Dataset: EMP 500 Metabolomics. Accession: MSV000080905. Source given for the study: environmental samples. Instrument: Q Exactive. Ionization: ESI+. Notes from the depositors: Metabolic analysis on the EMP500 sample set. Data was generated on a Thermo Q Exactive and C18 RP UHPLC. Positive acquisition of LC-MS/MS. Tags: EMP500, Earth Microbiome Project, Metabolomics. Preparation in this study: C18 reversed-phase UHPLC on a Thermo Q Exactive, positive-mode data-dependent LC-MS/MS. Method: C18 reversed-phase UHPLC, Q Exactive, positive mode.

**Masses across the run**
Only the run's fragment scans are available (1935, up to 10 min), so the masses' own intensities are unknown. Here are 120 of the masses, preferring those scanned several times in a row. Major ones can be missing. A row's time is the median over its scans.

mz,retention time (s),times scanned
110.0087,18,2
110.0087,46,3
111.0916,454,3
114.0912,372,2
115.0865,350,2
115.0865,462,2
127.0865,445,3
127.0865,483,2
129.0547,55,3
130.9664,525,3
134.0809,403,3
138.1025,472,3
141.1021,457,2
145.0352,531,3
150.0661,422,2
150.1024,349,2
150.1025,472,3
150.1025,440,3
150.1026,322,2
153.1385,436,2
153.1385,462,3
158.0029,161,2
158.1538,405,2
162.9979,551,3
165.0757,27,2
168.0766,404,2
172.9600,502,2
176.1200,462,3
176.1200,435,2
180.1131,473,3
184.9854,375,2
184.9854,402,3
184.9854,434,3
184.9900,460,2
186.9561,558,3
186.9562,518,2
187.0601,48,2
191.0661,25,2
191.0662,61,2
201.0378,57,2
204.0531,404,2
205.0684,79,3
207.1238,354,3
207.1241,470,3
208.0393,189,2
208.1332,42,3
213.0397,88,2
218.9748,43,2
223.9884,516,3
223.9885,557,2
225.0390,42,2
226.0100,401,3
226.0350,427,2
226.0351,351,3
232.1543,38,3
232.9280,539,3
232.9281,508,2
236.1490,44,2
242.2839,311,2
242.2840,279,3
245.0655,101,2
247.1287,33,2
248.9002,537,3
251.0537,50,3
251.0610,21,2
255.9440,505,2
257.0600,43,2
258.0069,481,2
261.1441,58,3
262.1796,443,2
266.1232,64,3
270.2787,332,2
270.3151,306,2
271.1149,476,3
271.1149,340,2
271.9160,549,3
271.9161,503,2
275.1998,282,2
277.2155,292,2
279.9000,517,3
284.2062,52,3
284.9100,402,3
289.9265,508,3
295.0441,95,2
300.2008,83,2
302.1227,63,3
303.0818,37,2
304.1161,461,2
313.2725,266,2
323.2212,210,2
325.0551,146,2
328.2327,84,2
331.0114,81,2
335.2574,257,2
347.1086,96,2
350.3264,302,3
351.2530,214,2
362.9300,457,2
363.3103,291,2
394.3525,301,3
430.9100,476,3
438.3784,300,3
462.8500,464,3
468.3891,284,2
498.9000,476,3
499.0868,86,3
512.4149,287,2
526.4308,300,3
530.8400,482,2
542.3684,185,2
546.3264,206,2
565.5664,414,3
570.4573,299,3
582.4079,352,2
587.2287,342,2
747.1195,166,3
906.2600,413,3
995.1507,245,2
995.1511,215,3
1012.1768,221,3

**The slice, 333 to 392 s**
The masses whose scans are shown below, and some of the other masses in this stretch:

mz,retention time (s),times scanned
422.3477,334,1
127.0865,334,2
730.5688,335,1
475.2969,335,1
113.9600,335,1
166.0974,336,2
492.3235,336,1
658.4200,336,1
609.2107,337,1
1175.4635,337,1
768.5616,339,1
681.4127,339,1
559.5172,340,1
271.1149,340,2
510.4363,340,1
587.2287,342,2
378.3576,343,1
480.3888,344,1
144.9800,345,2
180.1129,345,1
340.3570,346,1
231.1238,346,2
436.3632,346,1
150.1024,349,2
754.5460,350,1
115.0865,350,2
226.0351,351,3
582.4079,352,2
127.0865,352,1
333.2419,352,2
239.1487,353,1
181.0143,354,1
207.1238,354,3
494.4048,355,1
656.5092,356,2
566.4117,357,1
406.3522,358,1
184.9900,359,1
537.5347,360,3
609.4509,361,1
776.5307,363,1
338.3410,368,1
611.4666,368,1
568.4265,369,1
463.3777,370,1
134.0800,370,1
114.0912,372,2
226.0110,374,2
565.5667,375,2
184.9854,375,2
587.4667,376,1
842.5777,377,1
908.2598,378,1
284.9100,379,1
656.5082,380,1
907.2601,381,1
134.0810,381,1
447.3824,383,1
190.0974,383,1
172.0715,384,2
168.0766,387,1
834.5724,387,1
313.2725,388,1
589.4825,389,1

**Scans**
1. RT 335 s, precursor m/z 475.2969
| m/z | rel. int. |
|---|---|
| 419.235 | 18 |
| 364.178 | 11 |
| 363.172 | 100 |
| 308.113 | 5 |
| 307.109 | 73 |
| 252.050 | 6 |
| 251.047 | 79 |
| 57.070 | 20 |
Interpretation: Ion C28H44O4P+, likely [M+H]+ of C28H43O4P; structure open. Class: Organic phosphoric acids and derivatives.
Peak assignments:
  419.235: C24H36O4P+ loss of C4H8
  363.172: C20H28O4P+ loss of C8H16
  307.109: C16H20O4P+ loss of C12H24
  251.047: C12H12O4P+
  57.070: C4H9+

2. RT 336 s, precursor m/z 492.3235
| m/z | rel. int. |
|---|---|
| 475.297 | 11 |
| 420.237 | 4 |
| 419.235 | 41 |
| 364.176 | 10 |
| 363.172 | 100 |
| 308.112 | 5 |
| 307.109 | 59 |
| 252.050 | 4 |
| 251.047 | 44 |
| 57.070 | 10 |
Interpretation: Appears at about the same time as scan 1, and together they fit one molecule, C28H43O4P, as [M+H]+ there and [M+NH4]+ here. [M+NH4]+ of C28H43O4P; best candidate, uncertain: bis(2,4-ditert-butylphenyl) hydrogen phosphate, CC(C)(C)c1ccc(OP(=O)(O)Oc2ccc(C(C)(C)C)cc2C(C)(C)C)c(C(C)(C)C)c1. Class: Organic phosphoric acids and derivatives.
Structure candidates for C28H43O4P [M+NH4]+, most likely first:
  bis(2,4-ditert-butylphenyl) hydrogen phosphate, CC(C)(C)c1ccc(OP(=O)(O)Oc2ccc(C(C)(C)C)cc2C(C)(C)C)c(C(C)(C)C)c1 0.64
  bis(2,6-ditert-butylphenyl) hydrogen phosphate, CC(C)(C)c1cccc(C(C)(C)C)c1OP(=O)(O)Oc1c(C(C)(C)C)cccc1C(C)(C)C 0.04
  bis(3,5-ditert-butylphenyl) hydrogen phosphate, CC(C)(C)c1cc(OP(=O)(O)Oc2cc(C(C)(C)C)cc(C(C)(C)C)c2)cc(C(C)(C)C)c1 0.03
  other 0.29
Peak assignments:
  475.297: C28H44O4P+ loss of NH3
  419.235: C24H36O4P+ loss of C4H11N
  363.172: C20H28O4P+ loss of C8H19N
  307.109: C16H20O4P+ loss of C12H27N
  251.047: C12H12O4P+
  57.070: C4H9+

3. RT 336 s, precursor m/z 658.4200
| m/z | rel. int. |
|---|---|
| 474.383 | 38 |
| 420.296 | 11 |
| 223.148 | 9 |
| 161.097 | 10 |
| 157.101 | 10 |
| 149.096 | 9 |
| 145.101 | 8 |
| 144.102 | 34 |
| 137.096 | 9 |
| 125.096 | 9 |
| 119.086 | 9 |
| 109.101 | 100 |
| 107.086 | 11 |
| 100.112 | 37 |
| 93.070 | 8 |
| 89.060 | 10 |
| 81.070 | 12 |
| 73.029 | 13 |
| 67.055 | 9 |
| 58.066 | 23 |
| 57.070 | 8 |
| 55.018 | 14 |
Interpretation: Small ions: 157.101 C12H13+, 145.101 C11H13+, 119.086 C9H11+, 109.101 C8H13+, 107.086 C8H11+, 100.112 C6H14N+, 93.070 C7H9+, 89.060 C4H9O2+, 81.070 C6H9+, 73.029 C3H5O2+, 67.055 C5H7+, 58.066 C3H8N+, 57.070 C4H9+, 55.018 C3H3O+. Tentative formulas, best first: C38H61NO6P+, score 0.10. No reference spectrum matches.

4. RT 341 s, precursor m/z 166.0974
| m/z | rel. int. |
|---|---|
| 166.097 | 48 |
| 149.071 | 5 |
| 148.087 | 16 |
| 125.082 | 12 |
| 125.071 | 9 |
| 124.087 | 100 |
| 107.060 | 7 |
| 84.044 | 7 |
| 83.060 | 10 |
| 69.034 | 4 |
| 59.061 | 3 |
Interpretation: Ion formula C8H12N3O+; adduct and structure open.
Peak assignments:
  166.097: C8H12N3O+ precursor
  149.071: C8H9N2O+ loss of NH3
  148.087: C8H10N3+ loss of H2O
  125.071: C6H9N2O+ loss of C2H3N
  124.087: C6H10N3+ loss of C2H2O
  107.060: C6H7N2+ loss of C2H5NO
  84.044: C4H6NO+ loss of C4H6N2
  83.060: C4H7N2+ loss of C4H5NO
  69.034: C4H5O+ loss of C4H7N3

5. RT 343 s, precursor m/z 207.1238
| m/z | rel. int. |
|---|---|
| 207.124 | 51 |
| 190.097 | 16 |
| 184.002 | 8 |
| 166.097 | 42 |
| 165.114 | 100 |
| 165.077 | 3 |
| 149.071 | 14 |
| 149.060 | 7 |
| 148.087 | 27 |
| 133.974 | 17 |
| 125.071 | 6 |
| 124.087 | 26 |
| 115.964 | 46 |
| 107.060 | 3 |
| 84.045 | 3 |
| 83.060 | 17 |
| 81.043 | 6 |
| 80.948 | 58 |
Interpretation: Ion formula C10H15N4O+; adduct and structure open.
Peak assignments:
  207.124: C10H15N4O+ precursor
  190.097: C10H12N3O+ loss of NH3
  166.097: C8H12N3O+ loss of C2H3N
  165.114: C8H13N4+ loss of C2H2O
  149.071: C8H9N2O+ loss of C2H6N2
  148.087: C8H10N3+ loss of C2H5NO
  125.071: C6H9N2O+ loss of C4H6N2
  124.087: C6H10N3+ loss of C4H5NO
  83.060: C4H7N2+ loss of C6H8N2O

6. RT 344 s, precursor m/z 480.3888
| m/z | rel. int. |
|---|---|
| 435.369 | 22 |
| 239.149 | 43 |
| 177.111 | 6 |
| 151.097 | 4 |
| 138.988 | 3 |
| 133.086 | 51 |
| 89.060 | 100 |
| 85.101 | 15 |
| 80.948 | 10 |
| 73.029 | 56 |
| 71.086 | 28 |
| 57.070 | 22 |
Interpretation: Ion C25H54NO7+, likely [M+NH4]+ of C25H50O7; structure open. Class: Carboxylic acids and derivatives.
Structure candidates for C25H50O7 [M+NH4]+, most likely first:
  CCCCCCCCCCCCCCOCCOCCOCCOCCOCCOC=O (in silico) 0.11
  CCCCCCCCCCCCCOCCOCCOCCOCCOCCOC(C)=O 0.05
  other 0.84
Peak assignments:
  435.369: C24H51O6+ loss of CH3NO
  239.149: C10H23O6+
  85.101: C6H13+
  73.029: C3H5O2+
  71.086: C5H11+
  57.070: C4H9+

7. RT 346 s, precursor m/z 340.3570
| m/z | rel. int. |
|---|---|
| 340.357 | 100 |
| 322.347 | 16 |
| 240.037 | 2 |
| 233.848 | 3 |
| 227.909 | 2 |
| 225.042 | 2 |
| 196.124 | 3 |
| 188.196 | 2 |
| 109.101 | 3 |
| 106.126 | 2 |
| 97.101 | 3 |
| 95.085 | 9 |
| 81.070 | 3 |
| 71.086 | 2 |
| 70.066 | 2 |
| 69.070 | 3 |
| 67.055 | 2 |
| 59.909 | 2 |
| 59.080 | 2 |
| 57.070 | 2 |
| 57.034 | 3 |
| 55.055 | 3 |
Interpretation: Ion formula C22H46NO+; adduct and structure open.
Peak assignments:
  340.357: C22H46NO+ precursor
  322.347: C22H44N+ loss of H2O
  109.101: C8H13+
  97.101: C7H13+
  95.085: C7H11+
  81.070: C6H9+
  71.086: C5H11+
  70.066: C4H8N+
  69.070: C5H9+
  67.055: C5H7+
  57.070: C4H9+
  57.034: C3H5O+
  55.055: C4H7+

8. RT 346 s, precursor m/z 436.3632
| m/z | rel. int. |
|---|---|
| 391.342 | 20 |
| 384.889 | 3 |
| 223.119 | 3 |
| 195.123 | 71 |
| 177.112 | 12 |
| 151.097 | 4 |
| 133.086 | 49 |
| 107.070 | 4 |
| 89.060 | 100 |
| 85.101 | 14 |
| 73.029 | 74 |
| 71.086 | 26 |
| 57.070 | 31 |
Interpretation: Ion C23H50NO6+, likely [M+NH4]+ of C23H46O6; structure open. Class: Carboxylic acids and derivatives.
Structure candidates for C23H46O6 [M+NH4]+, most likely first:
  CCCCCCCCCCCCCCOCCOCCOCCOCCOC=O (in silico) 0.21
  other 0.79
Peak assignments:
  391.342: C22H47O5+ loss of CH3NO
  195.123: C8H19O5+
  85.101: C6H13+
  73.029: C3H5O2+
  71.086: C5H11+
  57.070: C4H9+

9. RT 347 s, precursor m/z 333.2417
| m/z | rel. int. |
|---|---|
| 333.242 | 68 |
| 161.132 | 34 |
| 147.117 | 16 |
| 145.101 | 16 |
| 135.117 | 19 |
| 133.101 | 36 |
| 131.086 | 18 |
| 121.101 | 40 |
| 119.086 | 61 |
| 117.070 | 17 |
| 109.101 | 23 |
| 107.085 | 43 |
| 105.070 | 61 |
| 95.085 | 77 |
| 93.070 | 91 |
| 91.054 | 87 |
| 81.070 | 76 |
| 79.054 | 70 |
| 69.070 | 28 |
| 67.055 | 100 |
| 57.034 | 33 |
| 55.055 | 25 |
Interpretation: Ion formula C21H33O3+; adduct and structure open.
Peak assignments:
  333.242: C21H33O3+ precursor
  161.132: C12H17+ loss of C9H16O3
  147.117: C11H15+ loss of C10H18O3
  145.101: C11H13+ loss of C10H20O3
  135.117: C10H15+ loss of C11H18O3
  133.101: C10H13+
  131.086: C10H11+
  121.101: C9H13+
  119.086: C9H11+
  117.070: C9H9+
  109.101: C8H13+
  107.085: C8H11+
  105.070: C8H9+
  95.085: C7H11+
  93.070: C7H9+
  91.054: C7H7+
  81.070: C6H9+
  79.054: C6H7+
  69.070: C5H9+
  67.055: C5H7+
  57.034: C3H5O+
  55.055: C4H7+

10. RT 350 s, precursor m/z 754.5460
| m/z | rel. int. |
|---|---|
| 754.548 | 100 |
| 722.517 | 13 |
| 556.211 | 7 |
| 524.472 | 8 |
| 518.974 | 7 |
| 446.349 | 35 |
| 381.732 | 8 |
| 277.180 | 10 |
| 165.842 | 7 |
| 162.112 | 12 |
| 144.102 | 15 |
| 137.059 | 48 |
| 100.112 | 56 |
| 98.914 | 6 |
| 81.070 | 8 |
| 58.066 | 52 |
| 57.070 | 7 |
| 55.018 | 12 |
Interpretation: Tentative formulas, best first: C42H76NO10+, score 0.60. The first would be C42H75NO10 as [M+H]+. Assuming C42H76NO10+: assigned product ions: 722.517 C41H72NO9+, 446.349 C24H48NO6+, 277.180 C17H25O3+, 162.112 C7H16NO3+, 144.102 C7H14NO2+, 137.059 C8H9O2+, 100.112 C6H14N+, 81.070 C6H9+, 58.066 C3H8N+, 57.070 C4H9+, 55.018 C3H3O+. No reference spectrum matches.

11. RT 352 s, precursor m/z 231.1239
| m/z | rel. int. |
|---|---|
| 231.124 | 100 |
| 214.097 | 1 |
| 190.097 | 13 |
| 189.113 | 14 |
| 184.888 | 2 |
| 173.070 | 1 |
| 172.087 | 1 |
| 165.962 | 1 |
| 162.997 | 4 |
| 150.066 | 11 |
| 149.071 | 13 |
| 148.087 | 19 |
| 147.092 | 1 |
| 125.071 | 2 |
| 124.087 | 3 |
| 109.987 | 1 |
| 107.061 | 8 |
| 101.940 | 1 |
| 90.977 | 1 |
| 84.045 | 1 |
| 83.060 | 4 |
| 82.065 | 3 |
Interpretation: Ion formula C12H15N4O+; adduct and structure open.
Peak assignments:
  231.124: C12H15N4O+ precursor
  214.097: C12H12N3O+ loss of NH3
  190.097: C10H12N3O+ loss of C2H3N
  189.113: C10H13N4+ loss of C2H2O
  173.070: C10H9N2O+ loss of C2H6N2
  172.087: C10H10N3+ loss of C2H5NO
  150.066: C7H8N3O+ loss of C5H7N
  149.071: C8H9N2O+ loss of C4H6N2
  148.087: C8H10N3+ loss of C4H5NO
  147.092: C9H11N2+ loss of C3H4N2O
  125.071: C6H9N2O+ loss of C6H6N2
  124.087: C6H10N3+ loss of C6H5NO
  107.061: C6H7N2+ loss of C6H8N2O
  84.045: C4H6NO+ loss of C8H9N3
  83.060: C4H7N2+ loss of C8H8N2O
  82.065: C5H8N+ loss of C7H7N3O

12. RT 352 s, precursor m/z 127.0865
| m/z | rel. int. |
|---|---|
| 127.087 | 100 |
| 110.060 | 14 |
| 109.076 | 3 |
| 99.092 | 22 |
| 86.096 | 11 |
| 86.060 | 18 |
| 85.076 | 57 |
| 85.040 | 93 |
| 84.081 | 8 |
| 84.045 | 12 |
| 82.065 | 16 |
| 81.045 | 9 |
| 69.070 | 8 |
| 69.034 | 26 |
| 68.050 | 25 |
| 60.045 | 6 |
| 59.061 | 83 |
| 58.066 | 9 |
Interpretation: Ion C6H11N2O+, likely [M+H]+ of C6H10N2O; structure open.
Structure candidates for C6H10N2O [M+H]+, most likely first:
  2,4-dimethyl-4,5-dihydro-1H-pyrimidin-6-one, CC1=NC(C)CC(=O)N1 0.27
  2-methyl-1,4,5,6-tetrahydro-1,3-diazepin-7-one, CC1=NCCCC(=O)N1 0.06
  other 0.67
Peak assignments:
  127.087: C6H11N2O+ precursor
  110.060: C6H8NO+ loss of NH3
  99.092: C5H11N2+ loss of CO
  86.060: C4H8NO+ loss of C2H3N
  85.076: C4H9N2+ loss of C2H2O
  85.040: C3H5N2O+ loss of C3H6
  84.081: C5H10N+ loss of HNCO
  84.045: C4H6NO+ loss of C2H5N
  82.065: C5H8N+ loss of CH3NO
  81.045: C4H5N2+ loss of C2H6O
  69.070: C5H9+ loss of CH2N2O
  69.034: C4H5O+ loss of C2H6N2
  68.050: C4H6N+ loss of C2H5NO
  60.045: C2H6NO+ loss of C4H5N
  59.061: C2H7N2+ loss of C4H4O
  58.066: C3H8N+ loss of C3H3NO

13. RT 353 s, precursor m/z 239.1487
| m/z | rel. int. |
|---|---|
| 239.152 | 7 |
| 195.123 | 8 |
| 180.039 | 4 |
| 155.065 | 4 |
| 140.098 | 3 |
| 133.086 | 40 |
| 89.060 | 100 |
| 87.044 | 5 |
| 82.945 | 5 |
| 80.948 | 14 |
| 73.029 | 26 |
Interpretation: Best structure, with high confidence: pentaethylene glycol, OCCOCCOCCOCCOCCO (C10H22O6, [M+H]+). Class: Organooxygen compounds.
Structure candidates for C10H22O6 [M+H]+, most likely first:
  pentaethylene glycol, OCCOCCOCCOCCOCCO 0.91
  other 0.09
Peak assignments:
  195.123: C8H19O5+ loss of C2H4O
  133.086: C6H13O3+ from *CCOCCOCCO
  89.060: C4H9O2+ from *CCOCCO
  87.044: C4H7O2+
  73.029: C3H5O2+

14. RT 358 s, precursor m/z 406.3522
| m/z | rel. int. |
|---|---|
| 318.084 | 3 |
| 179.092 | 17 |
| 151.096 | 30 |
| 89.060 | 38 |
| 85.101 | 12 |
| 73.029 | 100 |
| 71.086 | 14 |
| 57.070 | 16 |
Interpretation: Ion C22H48NO5+, likely [M+NH4]+ of C22H44O5; structure open.
Structure candidates for C22H44O5 [M+NH4]+, most likely first:
  CCCCCCCCCCCCCCCOCCOCCOCCOC=O (in silico) 0.16
  other 0.84
Peak assignments:
  179.092: C7H15O5+
  151.096: C6H15O4+
  85.101: C6H13+
  73.029: C3H5O2+
  71.086: C5H11+
  57.070: C4H9+

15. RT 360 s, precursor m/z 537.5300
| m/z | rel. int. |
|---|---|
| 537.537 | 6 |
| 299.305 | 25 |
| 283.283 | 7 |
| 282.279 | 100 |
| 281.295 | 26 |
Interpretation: [M+H]+ of C34H68N2O2; a weak lead is N-[2-(hexadecanoylamino)ethyl]hexadecanamide, CCCCCCCCCCCCCCCC(=O)NCCNC(=O)CCCCCCCCCCCCCCC or something close to it. Class: Fatty Acyls.
Peak assignments:
  537.537: C34H69N2O2+ precursor
  299.305: C18H39N2O+
  282.279: C18H36NO+
  281.295: C18H37N2+

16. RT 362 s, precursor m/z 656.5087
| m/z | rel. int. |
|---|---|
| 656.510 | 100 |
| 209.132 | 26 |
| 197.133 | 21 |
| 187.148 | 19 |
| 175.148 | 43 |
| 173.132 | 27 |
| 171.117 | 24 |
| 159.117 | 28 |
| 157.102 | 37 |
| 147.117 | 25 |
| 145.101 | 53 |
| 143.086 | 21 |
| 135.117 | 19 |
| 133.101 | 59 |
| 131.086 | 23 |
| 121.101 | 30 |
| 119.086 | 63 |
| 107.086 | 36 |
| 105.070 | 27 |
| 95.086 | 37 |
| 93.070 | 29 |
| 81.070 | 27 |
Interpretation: Best ion formula, uncertain: C37H70NO8+.
Peak assignments:
  656.510: C37H70NO8+ precursor
  209.132: C16H17+
  197.133: C15H17+
  187.148: C14H19+
  175.148: C13H19+
  173.132: C13H17+
  171.117: C13H15+
  159.117: C12H15+
  157.102: C12H13+
  147.117: C11H15+
  145.101: C11H13+
  143.086: C11H11+
  135.117: C10H15+
  133.101: C10H13+
  131.086: C10H11+
  121.101: C9H13+
  119.086: C9H11+
  107.086: C8H11+
  105.070: C8H9+
  95.086: C7H11+
  93.070: C7H9+
  81.070: C6H9+

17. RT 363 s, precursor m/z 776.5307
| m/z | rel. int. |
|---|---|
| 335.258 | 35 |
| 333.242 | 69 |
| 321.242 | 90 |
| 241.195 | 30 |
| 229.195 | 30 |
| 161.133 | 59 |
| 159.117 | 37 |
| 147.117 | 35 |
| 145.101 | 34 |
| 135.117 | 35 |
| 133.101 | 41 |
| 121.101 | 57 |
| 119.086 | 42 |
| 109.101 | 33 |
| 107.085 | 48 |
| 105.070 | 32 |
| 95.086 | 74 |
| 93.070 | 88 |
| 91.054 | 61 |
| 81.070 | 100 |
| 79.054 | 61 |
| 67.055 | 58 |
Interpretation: Small ions: 161.133 C12H17+, 159.117 C12H15+, 147.117 C11H15+, 145.101 C11H13+, 135.117 C10H15+, 133.101 C10H13+, 121.101 C9H13+, 119.086 C9H11+, 109.101 C8H13+, 107.085 C8H11+, 105.070 C8H9+, 95.086 C7H11+, 93.070 C7H9+, 91.054 C7H7+, 81.070 C6H9+, 79.054 C6H7+, 67.055 C5H7+. No confident formula. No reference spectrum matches. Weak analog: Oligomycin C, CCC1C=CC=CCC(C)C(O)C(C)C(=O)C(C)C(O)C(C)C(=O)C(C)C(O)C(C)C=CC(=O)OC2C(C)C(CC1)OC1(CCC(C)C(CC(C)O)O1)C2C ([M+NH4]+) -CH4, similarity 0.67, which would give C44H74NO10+.

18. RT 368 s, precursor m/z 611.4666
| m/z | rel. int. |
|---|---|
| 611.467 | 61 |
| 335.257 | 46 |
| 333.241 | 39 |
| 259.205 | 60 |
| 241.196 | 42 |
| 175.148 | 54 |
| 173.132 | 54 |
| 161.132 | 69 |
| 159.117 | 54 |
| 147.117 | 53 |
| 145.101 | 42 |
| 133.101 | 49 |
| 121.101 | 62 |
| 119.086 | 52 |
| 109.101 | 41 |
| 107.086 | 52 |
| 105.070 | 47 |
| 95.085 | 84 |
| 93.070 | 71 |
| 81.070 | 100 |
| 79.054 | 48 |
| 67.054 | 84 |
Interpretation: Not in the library, but it fragments like DG 36:6 offset by -2.0157 = -H2. So [M+H]+ of C39H62O5. Probably two fewer hydrogens (one more ring or double bond); the site is not known. The link is tentative.
Peak assignments:
  611.467: C39H63O5+ precursor
  335.257: C21H35O3+
  333.241: C21H33O3+
  259.205: C18H27O+
  175.148: C13H19+
  173.132: C13H17+
  161.132: C12H17+
  159.117: C12H15+
  147.117: C11H15+
  145.101: C11H13+
  133.101: C10H13+
  121.101: C9H13+
  119.086: C9H11+
  109.101: C8H13+
  107.086: C8H11+
  105.070: C8H9+
  95.085: C7H11+
  93.070: C7H9+
  81.070: C6H9+
  79.054: C6H7+
  67.054: C5H7+

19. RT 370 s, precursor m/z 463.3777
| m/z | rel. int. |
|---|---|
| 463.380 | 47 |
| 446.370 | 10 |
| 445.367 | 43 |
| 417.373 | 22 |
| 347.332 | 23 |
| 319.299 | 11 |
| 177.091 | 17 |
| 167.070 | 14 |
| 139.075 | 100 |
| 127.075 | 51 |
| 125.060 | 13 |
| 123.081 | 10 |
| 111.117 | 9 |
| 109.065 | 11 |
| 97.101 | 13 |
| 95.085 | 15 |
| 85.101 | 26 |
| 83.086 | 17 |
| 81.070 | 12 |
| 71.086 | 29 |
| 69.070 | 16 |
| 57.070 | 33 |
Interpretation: Ion formula C29H51O4+; adduct and structure open.
Peak assignments:
  463.380: C29H51O4+ precursor
  445.367: C29H49O3+ loss of H2O
  417.373: C28H49O2+ loss of CH2O2
  347.332: C24H43O+ loss of C5H8O3
  319.299: C22H39O+ loss of C7H12O3
  177.091: C11H13O2+
  167.070: C9H11O3+
  139.075: C8H11O2+
  127.075: C7H11O2+
  125.060: C7H9O2+
  123.081: C8H11O+
  111.117: C8H15+
  109.065: C7H9O+
  97.101: C7H13+
  95.085: C7H11+
  85.101: C6H13+
  83.086: C6H11+
  81.070: C6H9+
  71.086: C5H11+
  69.070: C5H9+
  57.070: C4H9+

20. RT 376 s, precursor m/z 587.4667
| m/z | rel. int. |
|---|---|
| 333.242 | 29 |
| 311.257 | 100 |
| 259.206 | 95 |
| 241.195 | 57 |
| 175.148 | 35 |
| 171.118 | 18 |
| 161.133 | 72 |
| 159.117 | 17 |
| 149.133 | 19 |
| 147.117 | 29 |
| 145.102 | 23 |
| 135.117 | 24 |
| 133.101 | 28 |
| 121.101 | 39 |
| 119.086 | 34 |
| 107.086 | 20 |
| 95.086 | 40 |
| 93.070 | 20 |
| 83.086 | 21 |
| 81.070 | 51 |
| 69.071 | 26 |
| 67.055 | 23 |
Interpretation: Best ion formula, uncertain: C37H63O5+.
Peak assignments:
  333.242: C21H33O3+
  311.257: C19H35O3+
  259.206: C18H27O+
  241.195: C18H25+
  175.148: C13H19+
  171.118: C13H15+
  161.133: C12H17+
  159.117: C12H15+
  149.133: C11H17+
  147.117: C11H15+
  145.102: C11H13+
  135.117: C10H15+
  133.101: C10H13+
  121.101: C9H13+
  119.086: C9H11+
  107.086: C8H11+
  95.086: C7H11+
  93.070: C7H9+
  83.086: C6H11+
  81.070: C6H9+
  69.071: C5H9+
  67.055: C5H7+

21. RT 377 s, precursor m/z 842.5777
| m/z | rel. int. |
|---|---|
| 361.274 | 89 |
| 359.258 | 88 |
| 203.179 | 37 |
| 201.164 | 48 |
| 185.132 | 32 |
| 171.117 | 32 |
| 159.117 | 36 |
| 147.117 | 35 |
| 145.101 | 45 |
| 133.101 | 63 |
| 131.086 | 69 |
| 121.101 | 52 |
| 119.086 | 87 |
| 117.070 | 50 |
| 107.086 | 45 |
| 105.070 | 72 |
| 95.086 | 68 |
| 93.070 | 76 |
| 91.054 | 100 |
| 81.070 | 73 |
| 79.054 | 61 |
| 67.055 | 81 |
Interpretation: Small ions: 171.117 C13H15+, 159.117 C12H15+, 147.117 C11H15+, 145.101 C11H13+, 133.101 C10H13+, 131.086 C10H11+, 121.101 C9H13+, 119.086 C9H11+, 117.070 C9H9+, 107.086 C8H11+, 105.070 C8H9+, 95.086 C7H11+, 93.070 C7H9+, 91.054 C7H7+, 81.070 C6H9+, 79.054 C6H7+, 67.055 C5H7+. No confident formula. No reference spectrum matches.

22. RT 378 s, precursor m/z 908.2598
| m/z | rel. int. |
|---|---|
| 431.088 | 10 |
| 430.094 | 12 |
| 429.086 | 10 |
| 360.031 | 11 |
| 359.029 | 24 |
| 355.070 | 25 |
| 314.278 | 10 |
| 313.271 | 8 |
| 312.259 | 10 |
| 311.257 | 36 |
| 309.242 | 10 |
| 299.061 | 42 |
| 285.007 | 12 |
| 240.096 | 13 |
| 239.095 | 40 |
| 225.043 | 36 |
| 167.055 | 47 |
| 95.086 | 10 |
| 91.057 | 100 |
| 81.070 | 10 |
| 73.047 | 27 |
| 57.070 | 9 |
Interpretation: Likely siloxane background ion.

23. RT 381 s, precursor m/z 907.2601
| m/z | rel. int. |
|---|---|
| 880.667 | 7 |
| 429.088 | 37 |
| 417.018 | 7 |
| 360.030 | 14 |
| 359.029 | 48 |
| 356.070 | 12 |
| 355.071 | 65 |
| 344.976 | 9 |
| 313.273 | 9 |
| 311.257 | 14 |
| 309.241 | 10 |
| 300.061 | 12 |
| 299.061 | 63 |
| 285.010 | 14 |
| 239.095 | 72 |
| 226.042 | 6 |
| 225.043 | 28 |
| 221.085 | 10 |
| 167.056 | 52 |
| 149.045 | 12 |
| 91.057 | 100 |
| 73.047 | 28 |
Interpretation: Likely siloxane background ion.

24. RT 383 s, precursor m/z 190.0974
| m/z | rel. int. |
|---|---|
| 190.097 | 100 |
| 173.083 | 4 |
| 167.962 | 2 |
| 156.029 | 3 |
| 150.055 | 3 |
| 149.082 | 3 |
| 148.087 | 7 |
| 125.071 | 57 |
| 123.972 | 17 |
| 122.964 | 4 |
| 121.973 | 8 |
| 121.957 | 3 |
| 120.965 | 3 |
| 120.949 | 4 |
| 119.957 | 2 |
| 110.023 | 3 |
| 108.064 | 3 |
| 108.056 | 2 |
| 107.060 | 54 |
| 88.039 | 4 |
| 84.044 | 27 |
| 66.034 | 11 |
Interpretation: Ion C10H12N3O+, likely [M+H]+ of C10H11N3O; structure open.
Structure candidates for C10H11N3O [M+H]+, most likely first:
  Cc1cc(C)n2c(=O)cc(C)nc2n1 (in silico) 0.20
  other 0.80
Peak assignments:
  190.097: C10H12N3O+ precursor
  148.087: C8H10N3+ loss of C2H2O
  125.071: C6H9N2O+ loss of C4H3N
  108.056: C5H6N3+ loss of C5H6O
  107.060: C6H7N2+ loss of C4H5NO
  84.044: C4H6NO+ loss of C6H6N2
  66.034: C4H4N+ loss of C6H8N2O

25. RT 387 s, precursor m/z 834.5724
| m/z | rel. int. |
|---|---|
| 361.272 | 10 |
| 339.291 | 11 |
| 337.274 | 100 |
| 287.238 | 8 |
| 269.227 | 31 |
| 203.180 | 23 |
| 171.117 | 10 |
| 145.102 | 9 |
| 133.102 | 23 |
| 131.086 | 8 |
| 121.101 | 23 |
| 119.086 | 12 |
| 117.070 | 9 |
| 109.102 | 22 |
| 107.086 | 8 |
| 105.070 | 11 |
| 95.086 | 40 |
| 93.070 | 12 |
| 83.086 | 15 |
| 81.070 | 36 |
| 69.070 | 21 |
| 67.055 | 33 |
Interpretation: Ion C47H80NO11+, likely [M+NH4]+ of C47H76O11; structure open.
Peak assignments:
  361.272: C23H37O3+
  337.274: C21H37O3+
  287.238: C20H31O+
  269.227: C20H29+
  203.180: C15H23+
  171.117: C13H15+
  145.102: C11H13+
  133.102: C10H13+
  131.086: C10H11+
  121.101: C9H13+
  119.086: C9H11+
  117.070: C9H9+
  109.102: C8H13+
  107.086: C8H11+
  105.070: C8H9+
  95.086: C7H11+
  93.070: C7H9+
  83.086: C6H11+
  81.070: C6H9+
  69.070: C5H9+
  67.055: C5H7+

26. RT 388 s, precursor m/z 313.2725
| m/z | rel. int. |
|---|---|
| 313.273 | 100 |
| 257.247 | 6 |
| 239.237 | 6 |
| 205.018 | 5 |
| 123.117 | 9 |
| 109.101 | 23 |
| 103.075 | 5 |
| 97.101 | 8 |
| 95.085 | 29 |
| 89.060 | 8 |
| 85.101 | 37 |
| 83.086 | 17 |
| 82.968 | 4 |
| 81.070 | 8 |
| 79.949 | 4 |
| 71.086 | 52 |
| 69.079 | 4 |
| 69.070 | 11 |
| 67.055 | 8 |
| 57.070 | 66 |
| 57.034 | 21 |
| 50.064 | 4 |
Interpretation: Ion formula C19H37O3+; adduct and structure open. Class: Glycerolipids.
Peak assignments:
  313.273: C19H37O3+ precursor
  257.247: C16H33O2+ loss of C3H4O
  239.237: C16H31O+ loss of C3H6O2
  123.117: C9H15+ loss of C10H22O3
  109.101: C8H13+
  103.075: C5H11O2+
  97.101: C7H13+
  95.085: C7H11+
  85.101: C6H13+
  83.086: C6H11+
  81.070: C6H9+
  71.086: C5H11+
  69.070: C5H9+
  67.055: C5H7+
  57.070: C4H9+
  57.034: C3H5O+

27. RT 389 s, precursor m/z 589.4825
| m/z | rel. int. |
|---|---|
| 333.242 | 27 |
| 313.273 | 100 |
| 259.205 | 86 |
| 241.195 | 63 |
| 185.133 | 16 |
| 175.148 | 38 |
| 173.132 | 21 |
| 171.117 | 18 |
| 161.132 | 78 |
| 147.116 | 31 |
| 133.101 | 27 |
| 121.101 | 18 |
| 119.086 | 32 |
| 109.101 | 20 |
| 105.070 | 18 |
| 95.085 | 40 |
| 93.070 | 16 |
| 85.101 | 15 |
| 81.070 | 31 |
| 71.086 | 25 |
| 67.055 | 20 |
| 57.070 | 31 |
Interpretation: Ion C37H65O5+, likely [M+H]+ of C37H64O5; structure open. Class: Glycerolipids.
Peak assignments:
  333.242: C21H33O3+
  313.273: C19H37O3+
  259.205: C18H27O+
  241.195: C18H25+
  185.133: C14H17+
  175.148: C13H19+
  173.132: C13H17+
  171.117: C13H15+
  161.132: C12H17+
  147.116: C11H15+
  133.101: C10H13+
  121.101: C9H13+
  119.086: C9H11+
  109.101: C8H13+
  105.070: C8H9+
  95.085: C7H11+
  93.070: C7H9+
  85.101: C6H13+
  81.070: C6H9+
  71.086: C5H11+
  67.055: C5H7+
  57.070: C4H9+

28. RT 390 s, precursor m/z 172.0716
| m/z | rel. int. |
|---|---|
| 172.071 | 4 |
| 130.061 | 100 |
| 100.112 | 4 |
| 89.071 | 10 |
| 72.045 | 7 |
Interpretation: Ion C6H10N3O3+, likely [M+H]+ of C6H9N3O3; structure open.
Structure candidates for C6H9N3O3 [M+H]+, most likely first:
  1-[2-(nitromethylidene)imidazolidin-1-yl]ethanone, CC(=O)N1CCNC1=C[N+](=O)[O-] 0.11
  other 0.89
Peak assignments:
  172.071: C6H10N3O3+ precursor
  130.061: C4H8N3O2+ loss of C2H2O
  89.071: C3H9N2O+ loss of C3HNO2
  72.045: C3H6NO+ loss of C3H4N2O2

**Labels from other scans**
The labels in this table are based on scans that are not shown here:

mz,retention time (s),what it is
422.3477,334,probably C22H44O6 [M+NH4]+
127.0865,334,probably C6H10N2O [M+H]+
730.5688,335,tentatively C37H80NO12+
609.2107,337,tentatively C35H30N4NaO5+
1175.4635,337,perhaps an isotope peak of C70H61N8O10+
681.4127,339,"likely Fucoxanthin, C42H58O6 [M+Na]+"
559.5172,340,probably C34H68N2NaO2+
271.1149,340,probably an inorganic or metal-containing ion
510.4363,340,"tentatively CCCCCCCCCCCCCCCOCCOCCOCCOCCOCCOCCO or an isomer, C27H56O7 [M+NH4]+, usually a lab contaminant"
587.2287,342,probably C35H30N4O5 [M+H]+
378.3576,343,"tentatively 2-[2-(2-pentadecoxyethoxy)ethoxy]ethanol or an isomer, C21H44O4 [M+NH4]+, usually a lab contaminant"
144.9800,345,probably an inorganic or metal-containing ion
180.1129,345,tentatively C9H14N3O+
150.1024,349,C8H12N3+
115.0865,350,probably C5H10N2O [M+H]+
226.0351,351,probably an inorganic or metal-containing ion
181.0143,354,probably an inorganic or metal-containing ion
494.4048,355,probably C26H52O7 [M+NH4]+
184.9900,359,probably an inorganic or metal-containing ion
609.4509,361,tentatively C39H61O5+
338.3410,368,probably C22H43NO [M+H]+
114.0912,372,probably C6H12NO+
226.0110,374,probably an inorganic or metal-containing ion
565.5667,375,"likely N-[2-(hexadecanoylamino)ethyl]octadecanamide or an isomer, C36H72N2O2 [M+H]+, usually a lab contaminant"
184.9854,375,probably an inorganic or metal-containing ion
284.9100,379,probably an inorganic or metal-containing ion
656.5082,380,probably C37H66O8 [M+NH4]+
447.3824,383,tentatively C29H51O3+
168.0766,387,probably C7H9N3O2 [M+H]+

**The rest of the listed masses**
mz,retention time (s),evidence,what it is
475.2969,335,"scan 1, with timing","probably [M+H]+ of the molecule that gives 492.3235 (C28H43O4P), usually a lab contaminant"
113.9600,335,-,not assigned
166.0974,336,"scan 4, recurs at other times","C8H12N3O+ (perhaps background, or a peak's tail)"
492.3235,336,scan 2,"tentatively bis(2,4-ditert-butylphenyl) hydrogen phosphate, C28H43O4P [M+NH4]+, usually a lab contaminant"
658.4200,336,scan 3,not assigned
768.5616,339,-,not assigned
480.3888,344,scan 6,probably C25H50O7 [M+NH4]+
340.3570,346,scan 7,C22H46NO+
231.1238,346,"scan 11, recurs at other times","C12H15N4O+ (perhaps background, or a peak's tail)"
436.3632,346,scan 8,probably C23H46O6 [M+NH4]+
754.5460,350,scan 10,not assigned
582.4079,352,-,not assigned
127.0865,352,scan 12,probably C6H10N2O [M+H]+
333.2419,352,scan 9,C21H33O3+
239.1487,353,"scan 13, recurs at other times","pentaethylene glycol, C10H22O6 [M+H]+, usually a lab contaminant (perhaps background, or a peak's tail)"
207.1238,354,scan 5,C10H15N4O+
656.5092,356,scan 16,tentatively C37H70NO8+
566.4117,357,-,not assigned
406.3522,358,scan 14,probably C22H44O5 [M+NH4]+
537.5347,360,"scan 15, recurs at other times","tentatively N-[2-(hexadecanoylamino)ethyl]hexadecanamide or an isomer, C34H68N2O2 [M+H]+, usually a lab contaminant (perhaps background, or a peak's tail)"
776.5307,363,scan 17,not assigned
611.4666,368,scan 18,probably C39H62O5 [M+H]+
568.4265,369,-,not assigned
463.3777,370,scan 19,C29H51O4+
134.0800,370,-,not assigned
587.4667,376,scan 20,tentatively C37H63O5+
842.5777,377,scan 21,not assigned
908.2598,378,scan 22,probably a siloxane background ion
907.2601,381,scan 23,probably a siloxane background ion
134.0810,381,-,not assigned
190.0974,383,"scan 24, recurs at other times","probably C10H11N3O [M+H]+ (perhaps background, or a peak's tail)"
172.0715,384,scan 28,probably C6H9N3O3 [M+H]+
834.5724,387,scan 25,probably C47H76O11 [M+NH4]+
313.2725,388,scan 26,C19H37O3+
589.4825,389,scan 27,probably C37H64O5 [M+H]+

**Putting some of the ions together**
- At 336 s, 2 masses probably come from one molecule, tentatively bis(2,4-ditert-butylphenyl) hydrogen phosphate (C28H43O4P), usually a lab contaminant: 492.3235 [M+NH4]+ and 475.2969 [M+H]+.